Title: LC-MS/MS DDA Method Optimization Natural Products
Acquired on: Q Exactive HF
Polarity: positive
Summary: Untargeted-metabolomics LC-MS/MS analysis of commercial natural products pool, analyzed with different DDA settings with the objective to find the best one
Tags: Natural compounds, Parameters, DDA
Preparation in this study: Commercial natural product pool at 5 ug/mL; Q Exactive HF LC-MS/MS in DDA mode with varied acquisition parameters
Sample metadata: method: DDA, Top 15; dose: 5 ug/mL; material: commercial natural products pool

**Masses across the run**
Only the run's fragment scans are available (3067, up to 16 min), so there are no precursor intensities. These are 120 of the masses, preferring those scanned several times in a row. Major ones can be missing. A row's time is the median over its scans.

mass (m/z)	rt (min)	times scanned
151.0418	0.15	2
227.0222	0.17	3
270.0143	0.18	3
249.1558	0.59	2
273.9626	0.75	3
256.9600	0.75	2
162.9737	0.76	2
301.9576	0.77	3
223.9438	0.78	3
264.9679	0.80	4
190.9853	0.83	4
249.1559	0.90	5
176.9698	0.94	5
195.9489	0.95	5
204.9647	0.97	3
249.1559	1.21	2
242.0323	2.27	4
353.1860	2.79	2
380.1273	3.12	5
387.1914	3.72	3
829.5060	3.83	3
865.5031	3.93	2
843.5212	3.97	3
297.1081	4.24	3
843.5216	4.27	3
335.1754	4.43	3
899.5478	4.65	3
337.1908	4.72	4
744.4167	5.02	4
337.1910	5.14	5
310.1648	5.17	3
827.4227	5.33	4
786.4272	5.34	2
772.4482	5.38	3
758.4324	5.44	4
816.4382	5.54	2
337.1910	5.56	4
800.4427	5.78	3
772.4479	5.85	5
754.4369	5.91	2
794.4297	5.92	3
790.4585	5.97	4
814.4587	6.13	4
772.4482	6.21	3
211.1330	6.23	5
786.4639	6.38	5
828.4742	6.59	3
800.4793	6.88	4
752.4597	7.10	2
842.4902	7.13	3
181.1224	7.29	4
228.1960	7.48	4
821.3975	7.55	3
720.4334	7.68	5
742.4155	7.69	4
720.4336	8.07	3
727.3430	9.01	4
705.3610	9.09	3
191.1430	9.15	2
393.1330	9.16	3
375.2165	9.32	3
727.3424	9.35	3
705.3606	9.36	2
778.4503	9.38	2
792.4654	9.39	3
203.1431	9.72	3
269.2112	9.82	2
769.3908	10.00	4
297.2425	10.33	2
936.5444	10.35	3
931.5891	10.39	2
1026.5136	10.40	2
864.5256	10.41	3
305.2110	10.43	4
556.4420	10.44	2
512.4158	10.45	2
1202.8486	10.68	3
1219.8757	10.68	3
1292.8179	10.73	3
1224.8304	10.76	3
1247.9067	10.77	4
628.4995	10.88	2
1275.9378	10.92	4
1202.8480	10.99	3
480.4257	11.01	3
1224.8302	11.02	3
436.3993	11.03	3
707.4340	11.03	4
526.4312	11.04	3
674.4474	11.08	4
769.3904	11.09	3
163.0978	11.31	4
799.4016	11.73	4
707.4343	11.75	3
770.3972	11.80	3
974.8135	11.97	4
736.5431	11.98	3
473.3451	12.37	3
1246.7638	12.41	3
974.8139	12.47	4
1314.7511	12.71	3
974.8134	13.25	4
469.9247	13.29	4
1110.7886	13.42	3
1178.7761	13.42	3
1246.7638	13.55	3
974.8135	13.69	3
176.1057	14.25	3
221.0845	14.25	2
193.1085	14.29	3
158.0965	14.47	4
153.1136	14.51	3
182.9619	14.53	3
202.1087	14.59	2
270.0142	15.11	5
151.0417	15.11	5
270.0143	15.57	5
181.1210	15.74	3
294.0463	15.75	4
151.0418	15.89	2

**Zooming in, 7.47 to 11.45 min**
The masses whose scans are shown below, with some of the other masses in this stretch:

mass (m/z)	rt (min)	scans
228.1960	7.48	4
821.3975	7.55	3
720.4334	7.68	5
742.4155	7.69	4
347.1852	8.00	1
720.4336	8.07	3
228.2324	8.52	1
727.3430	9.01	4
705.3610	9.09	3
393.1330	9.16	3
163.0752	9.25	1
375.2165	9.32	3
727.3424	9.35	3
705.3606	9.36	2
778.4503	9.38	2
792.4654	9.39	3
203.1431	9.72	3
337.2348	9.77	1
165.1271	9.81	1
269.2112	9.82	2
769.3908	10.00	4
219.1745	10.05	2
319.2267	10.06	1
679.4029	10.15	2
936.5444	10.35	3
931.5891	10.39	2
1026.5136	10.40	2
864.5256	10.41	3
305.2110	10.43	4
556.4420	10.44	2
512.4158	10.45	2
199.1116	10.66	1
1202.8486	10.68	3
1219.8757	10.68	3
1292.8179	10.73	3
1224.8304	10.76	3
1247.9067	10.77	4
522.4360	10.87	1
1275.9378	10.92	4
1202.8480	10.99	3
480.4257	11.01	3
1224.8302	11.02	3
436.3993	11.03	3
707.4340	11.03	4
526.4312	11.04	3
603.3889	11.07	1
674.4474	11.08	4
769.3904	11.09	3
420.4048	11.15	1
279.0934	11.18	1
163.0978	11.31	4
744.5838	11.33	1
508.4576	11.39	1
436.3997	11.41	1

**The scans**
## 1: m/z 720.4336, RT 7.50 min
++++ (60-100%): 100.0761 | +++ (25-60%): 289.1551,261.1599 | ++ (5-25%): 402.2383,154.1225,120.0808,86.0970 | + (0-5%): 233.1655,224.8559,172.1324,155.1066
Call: Likely Carfilzomib, CC(C)CC(NC(=O)C(CCc1ccccc1)NC(=O)CN1CCOCC1)C(=O)NC(Cc1ccccc1)C(=O)NC(CC(C)C)C(=O)C1(C)CO1 or a close isomer (C40H57N5O7, [M+H]+). Class: Polypeptides.

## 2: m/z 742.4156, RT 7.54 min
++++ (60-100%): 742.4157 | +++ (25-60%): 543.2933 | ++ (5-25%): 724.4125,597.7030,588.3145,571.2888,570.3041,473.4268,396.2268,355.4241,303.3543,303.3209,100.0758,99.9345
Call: Comes out with scan 1, and together they fit one molecule, C40H57N5O7, as [M+H]+ there and [M+Na]+ here. [M+Na]+ of C40H57N5O7; a weak lead is Carfilzomib, CC(C)CC(NC(=O)C(CCc1ccccc1)NC(=O)CN1CCOCC1)C(=O)NC(Cc1ccccc1)C(=O)NC(CC(C)C)C(=O)C1(C)CO1 or something close to it. A better scan would help confirm this.

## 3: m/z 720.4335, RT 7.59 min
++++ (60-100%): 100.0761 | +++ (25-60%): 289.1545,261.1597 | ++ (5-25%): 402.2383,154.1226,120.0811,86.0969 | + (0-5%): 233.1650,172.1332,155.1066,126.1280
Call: Likely Carfilzomib, CC(C)CC(NC(=O)C(CCc1ccccc1)NC(=O)CN1CCOCC1)C(=O)NC(Cc1ccccc1)C(=O)NC(CC(C)C)C(=O)C1(C)CO1 or a close isomer (C40H57N5O7, [M+H]+). Class: Polypeptides.

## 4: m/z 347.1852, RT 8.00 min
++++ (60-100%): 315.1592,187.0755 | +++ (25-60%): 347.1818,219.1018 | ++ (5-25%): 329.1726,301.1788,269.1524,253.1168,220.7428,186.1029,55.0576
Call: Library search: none. Tentative formulas, best first: C20H27O5+ 0.88. The first would be C20H26O5 as [M+H]+. Neutral losses: CH4O to 315.1592.

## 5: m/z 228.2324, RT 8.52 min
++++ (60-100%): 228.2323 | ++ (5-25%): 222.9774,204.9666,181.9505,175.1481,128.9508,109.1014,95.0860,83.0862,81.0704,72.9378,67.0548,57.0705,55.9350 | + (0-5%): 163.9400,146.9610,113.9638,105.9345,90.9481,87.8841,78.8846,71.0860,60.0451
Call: Best ion formula, uncertain: C14H30NO+. The call may need more than this one scan.

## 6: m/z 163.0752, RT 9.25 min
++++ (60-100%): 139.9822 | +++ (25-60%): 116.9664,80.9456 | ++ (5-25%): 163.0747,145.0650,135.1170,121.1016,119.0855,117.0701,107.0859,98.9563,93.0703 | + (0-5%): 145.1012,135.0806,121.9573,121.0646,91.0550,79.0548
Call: Composition C10H11O2+; not identified further. Possibly formed in the source. Some main peaks are unassigned, so the spectrum may be mixed.

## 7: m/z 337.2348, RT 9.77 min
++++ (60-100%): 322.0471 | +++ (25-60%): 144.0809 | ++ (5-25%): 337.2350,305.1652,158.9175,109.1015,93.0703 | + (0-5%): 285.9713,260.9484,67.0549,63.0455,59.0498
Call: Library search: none. No formula scored well. Low-mass fragments fit 144.0809 C10H10N+, 109.1015 C8H13+, 93.0703 C7H9+.

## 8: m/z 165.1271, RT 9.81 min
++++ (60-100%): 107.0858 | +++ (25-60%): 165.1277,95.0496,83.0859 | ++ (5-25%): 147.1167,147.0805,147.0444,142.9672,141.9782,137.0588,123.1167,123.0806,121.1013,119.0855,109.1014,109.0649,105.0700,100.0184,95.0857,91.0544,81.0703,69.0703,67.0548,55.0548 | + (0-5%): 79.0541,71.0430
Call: Composition C11H17O+; not identified further.

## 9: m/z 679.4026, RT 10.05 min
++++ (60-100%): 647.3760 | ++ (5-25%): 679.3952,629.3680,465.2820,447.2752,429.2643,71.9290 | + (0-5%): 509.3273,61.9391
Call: C35H60NaO11+; most likely C35H60O11 as [M+Na]+. No structure assigned. Class: Fatty Acyls.
Chance of each structure for C35H60O11 [M+Na]+: Monensin B, COC(C(C)C(=O)O)C(C)C1OC2(CCC(C)(C3CCC(C)(C4OC(C5OC(O)(CO)C(C)CC5C)CC4C)O3)O2)CC(O)C1C 51% | COC(C(C)C(=O)O)C(C)C1OC2(CCC(C)(C3CCC(C)(C4OC(C5OC(C)(O)C(C)CC5C)CC4(C)O)O3)O2)CC(O)C1C (in silico) 3% | none of these 46%

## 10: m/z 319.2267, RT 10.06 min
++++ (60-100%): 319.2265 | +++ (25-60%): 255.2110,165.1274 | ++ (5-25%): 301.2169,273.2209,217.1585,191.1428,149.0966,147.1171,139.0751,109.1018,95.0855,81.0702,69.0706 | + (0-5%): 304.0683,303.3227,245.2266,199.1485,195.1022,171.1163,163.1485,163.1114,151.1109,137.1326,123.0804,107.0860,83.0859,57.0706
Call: C20H31O3+; most likely C20H30O3 as [M+H]+. No structure assigned. Class: Prenol lipids.

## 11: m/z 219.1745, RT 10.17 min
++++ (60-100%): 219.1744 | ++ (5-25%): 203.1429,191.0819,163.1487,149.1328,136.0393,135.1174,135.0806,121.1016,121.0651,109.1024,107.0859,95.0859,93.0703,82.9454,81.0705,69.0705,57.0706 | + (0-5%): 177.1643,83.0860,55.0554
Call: Composition C15H23O+; not identified further.

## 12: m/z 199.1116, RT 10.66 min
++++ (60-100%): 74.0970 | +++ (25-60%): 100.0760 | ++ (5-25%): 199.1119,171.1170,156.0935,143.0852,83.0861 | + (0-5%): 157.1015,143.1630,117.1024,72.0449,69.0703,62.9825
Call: Best ion formula, uncertain: C14H15O+. The call may need more than this one scan. Some main peaks are unassigned, so the spectrum may be mixed.

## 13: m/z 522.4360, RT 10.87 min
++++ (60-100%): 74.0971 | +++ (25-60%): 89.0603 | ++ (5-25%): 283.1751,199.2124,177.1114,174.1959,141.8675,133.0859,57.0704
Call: Best ion formula, uncertain: C28H60NO7+. This ion alone may not settle the call.

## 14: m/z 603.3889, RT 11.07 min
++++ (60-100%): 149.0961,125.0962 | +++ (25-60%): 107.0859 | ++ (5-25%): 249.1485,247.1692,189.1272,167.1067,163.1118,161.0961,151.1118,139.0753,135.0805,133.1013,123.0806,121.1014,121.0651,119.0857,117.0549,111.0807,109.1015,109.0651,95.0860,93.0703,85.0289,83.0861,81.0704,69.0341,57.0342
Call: Best ion formula, uncertain: C35H55O8+.

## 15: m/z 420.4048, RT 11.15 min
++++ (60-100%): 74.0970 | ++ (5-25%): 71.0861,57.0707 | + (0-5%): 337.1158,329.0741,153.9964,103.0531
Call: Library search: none. No formula scored well. Low-mass fragments fit 74.0970 C4H12N+, 71.0861 C5H11+.

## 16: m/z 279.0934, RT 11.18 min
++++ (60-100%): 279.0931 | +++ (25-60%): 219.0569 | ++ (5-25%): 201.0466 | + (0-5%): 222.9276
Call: Triphenylphosphine oxide, O=P(c1ccccc1)(c1ccccc1)c1ccccc1; C18H15OP, [M+H]+. No standard was run.

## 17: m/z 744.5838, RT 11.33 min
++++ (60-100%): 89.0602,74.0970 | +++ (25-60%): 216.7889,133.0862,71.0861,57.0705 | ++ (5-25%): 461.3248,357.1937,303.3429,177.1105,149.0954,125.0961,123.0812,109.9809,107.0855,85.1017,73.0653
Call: Composition C38H82NO12+; not identified further. Class: Organooxygen compounds.

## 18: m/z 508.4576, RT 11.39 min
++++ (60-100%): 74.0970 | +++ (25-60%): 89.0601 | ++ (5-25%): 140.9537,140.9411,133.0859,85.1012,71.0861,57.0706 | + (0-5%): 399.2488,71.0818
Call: Composition C28H62NO6+; not identified further. Class: Organooxygen compounds.

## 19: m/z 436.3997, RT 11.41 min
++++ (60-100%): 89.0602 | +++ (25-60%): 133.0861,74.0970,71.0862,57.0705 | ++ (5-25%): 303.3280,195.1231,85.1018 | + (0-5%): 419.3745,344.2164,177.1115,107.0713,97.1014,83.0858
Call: Composition C24H54NO5+; not identified further. Class: Organooxygen compounds.

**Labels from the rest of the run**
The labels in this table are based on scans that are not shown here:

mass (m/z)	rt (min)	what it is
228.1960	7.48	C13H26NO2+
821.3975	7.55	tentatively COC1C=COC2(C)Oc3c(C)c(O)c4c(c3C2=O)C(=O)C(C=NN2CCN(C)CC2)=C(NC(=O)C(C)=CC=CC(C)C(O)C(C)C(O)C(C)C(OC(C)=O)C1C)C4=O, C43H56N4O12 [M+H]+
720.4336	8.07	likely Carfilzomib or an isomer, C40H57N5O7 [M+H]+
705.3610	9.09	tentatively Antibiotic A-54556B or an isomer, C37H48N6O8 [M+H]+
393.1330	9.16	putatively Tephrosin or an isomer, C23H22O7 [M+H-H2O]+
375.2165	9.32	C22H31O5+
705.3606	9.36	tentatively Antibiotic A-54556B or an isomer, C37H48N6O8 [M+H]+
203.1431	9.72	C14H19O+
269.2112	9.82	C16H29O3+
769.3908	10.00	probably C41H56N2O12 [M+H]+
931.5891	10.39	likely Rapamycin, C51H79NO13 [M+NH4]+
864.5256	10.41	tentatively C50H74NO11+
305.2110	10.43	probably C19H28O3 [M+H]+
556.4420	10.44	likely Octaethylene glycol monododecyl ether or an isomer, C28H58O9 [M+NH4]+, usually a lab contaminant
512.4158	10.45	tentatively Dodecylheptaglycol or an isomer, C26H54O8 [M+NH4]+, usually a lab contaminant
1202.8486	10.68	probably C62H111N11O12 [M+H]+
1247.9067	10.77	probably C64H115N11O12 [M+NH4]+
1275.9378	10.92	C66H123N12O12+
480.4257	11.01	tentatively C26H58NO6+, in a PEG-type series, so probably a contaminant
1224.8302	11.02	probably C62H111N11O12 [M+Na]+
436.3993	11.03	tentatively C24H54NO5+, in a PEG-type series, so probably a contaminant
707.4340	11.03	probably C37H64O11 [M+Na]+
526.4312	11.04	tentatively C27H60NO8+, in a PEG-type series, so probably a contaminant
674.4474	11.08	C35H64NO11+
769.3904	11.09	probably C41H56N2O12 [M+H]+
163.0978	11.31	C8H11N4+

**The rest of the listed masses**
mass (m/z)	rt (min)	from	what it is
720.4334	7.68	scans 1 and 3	likely Carfilzomib or an isomer, C40H57N5O7 [M+H]+
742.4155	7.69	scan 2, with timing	probably [M+Na]+ of the molecule that gives 720.4334 (likely Carfilzomib or an isomer)
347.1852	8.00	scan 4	not assigned
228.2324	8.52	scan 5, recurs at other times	tentatively C14H30NO+ (perhaps background, or a peak's tail)
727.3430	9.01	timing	probably [M+Na]+ of the molecule that gives 705.3610 (tentatively Antibiotic A-54556B or an isomer)
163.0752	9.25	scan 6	probably C10H11O2+ (the spectrum may be mixed)
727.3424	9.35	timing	probably [M+Na]+ of the molecule that gives 705.3606 (tentatively Antibiotic A-54556B or an isomer)
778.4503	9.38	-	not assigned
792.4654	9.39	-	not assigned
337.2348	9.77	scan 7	not assigned
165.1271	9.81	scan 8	C11H17O+
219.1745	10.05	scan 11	C15H23O+
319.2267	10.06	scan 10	probably C20H30O3 [M+H]+
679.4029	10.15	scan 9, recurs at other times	probably C35H60O11 [M+Na]+ (perhaps background, or a peak's tail)
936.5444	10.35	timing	probably [M+Na]+ of the molecule that gives 931.5891 (likely Rapamycin)
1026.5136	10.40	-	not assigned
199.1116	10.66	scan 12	tentatively C14H15O+ (the spectrum may be mixed)
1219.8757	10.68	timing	probably [M+NH4]+ of the molecule that gives 1202.8486 (C62H111N11O12)
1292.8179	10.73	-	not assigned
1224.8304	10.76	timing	probably [M+Na]+ of the molecule that gives 1202.8486 (C62H111N11O12)
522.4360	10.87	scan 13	tentatively C28H60NO7+
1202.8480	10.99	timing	probably [M+H]+ of the molecule that gives 1224.8302 (C62H111N11O12)
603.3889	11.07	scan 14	tentatively C35H55O8+
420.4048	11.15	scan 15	not assigned
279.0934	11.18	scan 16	likely Triphenylphosphine oxide, C18H15OP [M+H]+, usually a lab contaminant
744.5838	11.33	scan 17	C38H82NO12+, in a PEG-type series, so probably a contaminant
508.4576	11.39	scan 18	C28H62NO6+
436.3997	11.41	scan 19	C24H54NO5+, in a PEG-type series, so probably a contaminant

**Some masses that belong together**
- At 7.68 min, 2 masses probably come from one molecule, likely Carfilzomib or an isomer (C40H57N5O7): 720.4334 [M+H]+ and 742.4155 [M+Na]+.
- At 9.09 min, 2 masses probably come from one molecule, tentatively Antibiotic A-54556B or an isomer (C37H48N6O8): 705.3610 [M+H]+ and 727.3430 [M+Na]+.
- At 9.36 min, 2 masses probably come from one molecule, tentatively Antibiotic A-54556B or an isomer (C37H48N6O8): 705.3606 [M+H]+ and 727.3424 [M+Na]+.
- At 10.39 min, 2 masses probably come from one molecule, likely Rapamycin (C51H79NO13): 931.5891 [M+NH4]+ and 936.5444 [M+Na]+.
- At 10.68 min, 3 masses probably come from one molecule, C62H111N11O12: 1202.8486 [M+H]+, 1224.8304 [M+Na]+ and 1219.8757 [M+NH4]+.
- At 11.02 min, 2 masses probably come from one molecule, C62H111N11O12: 1224.8302 [M+Na]+ and 1202.8480 [M+H]+.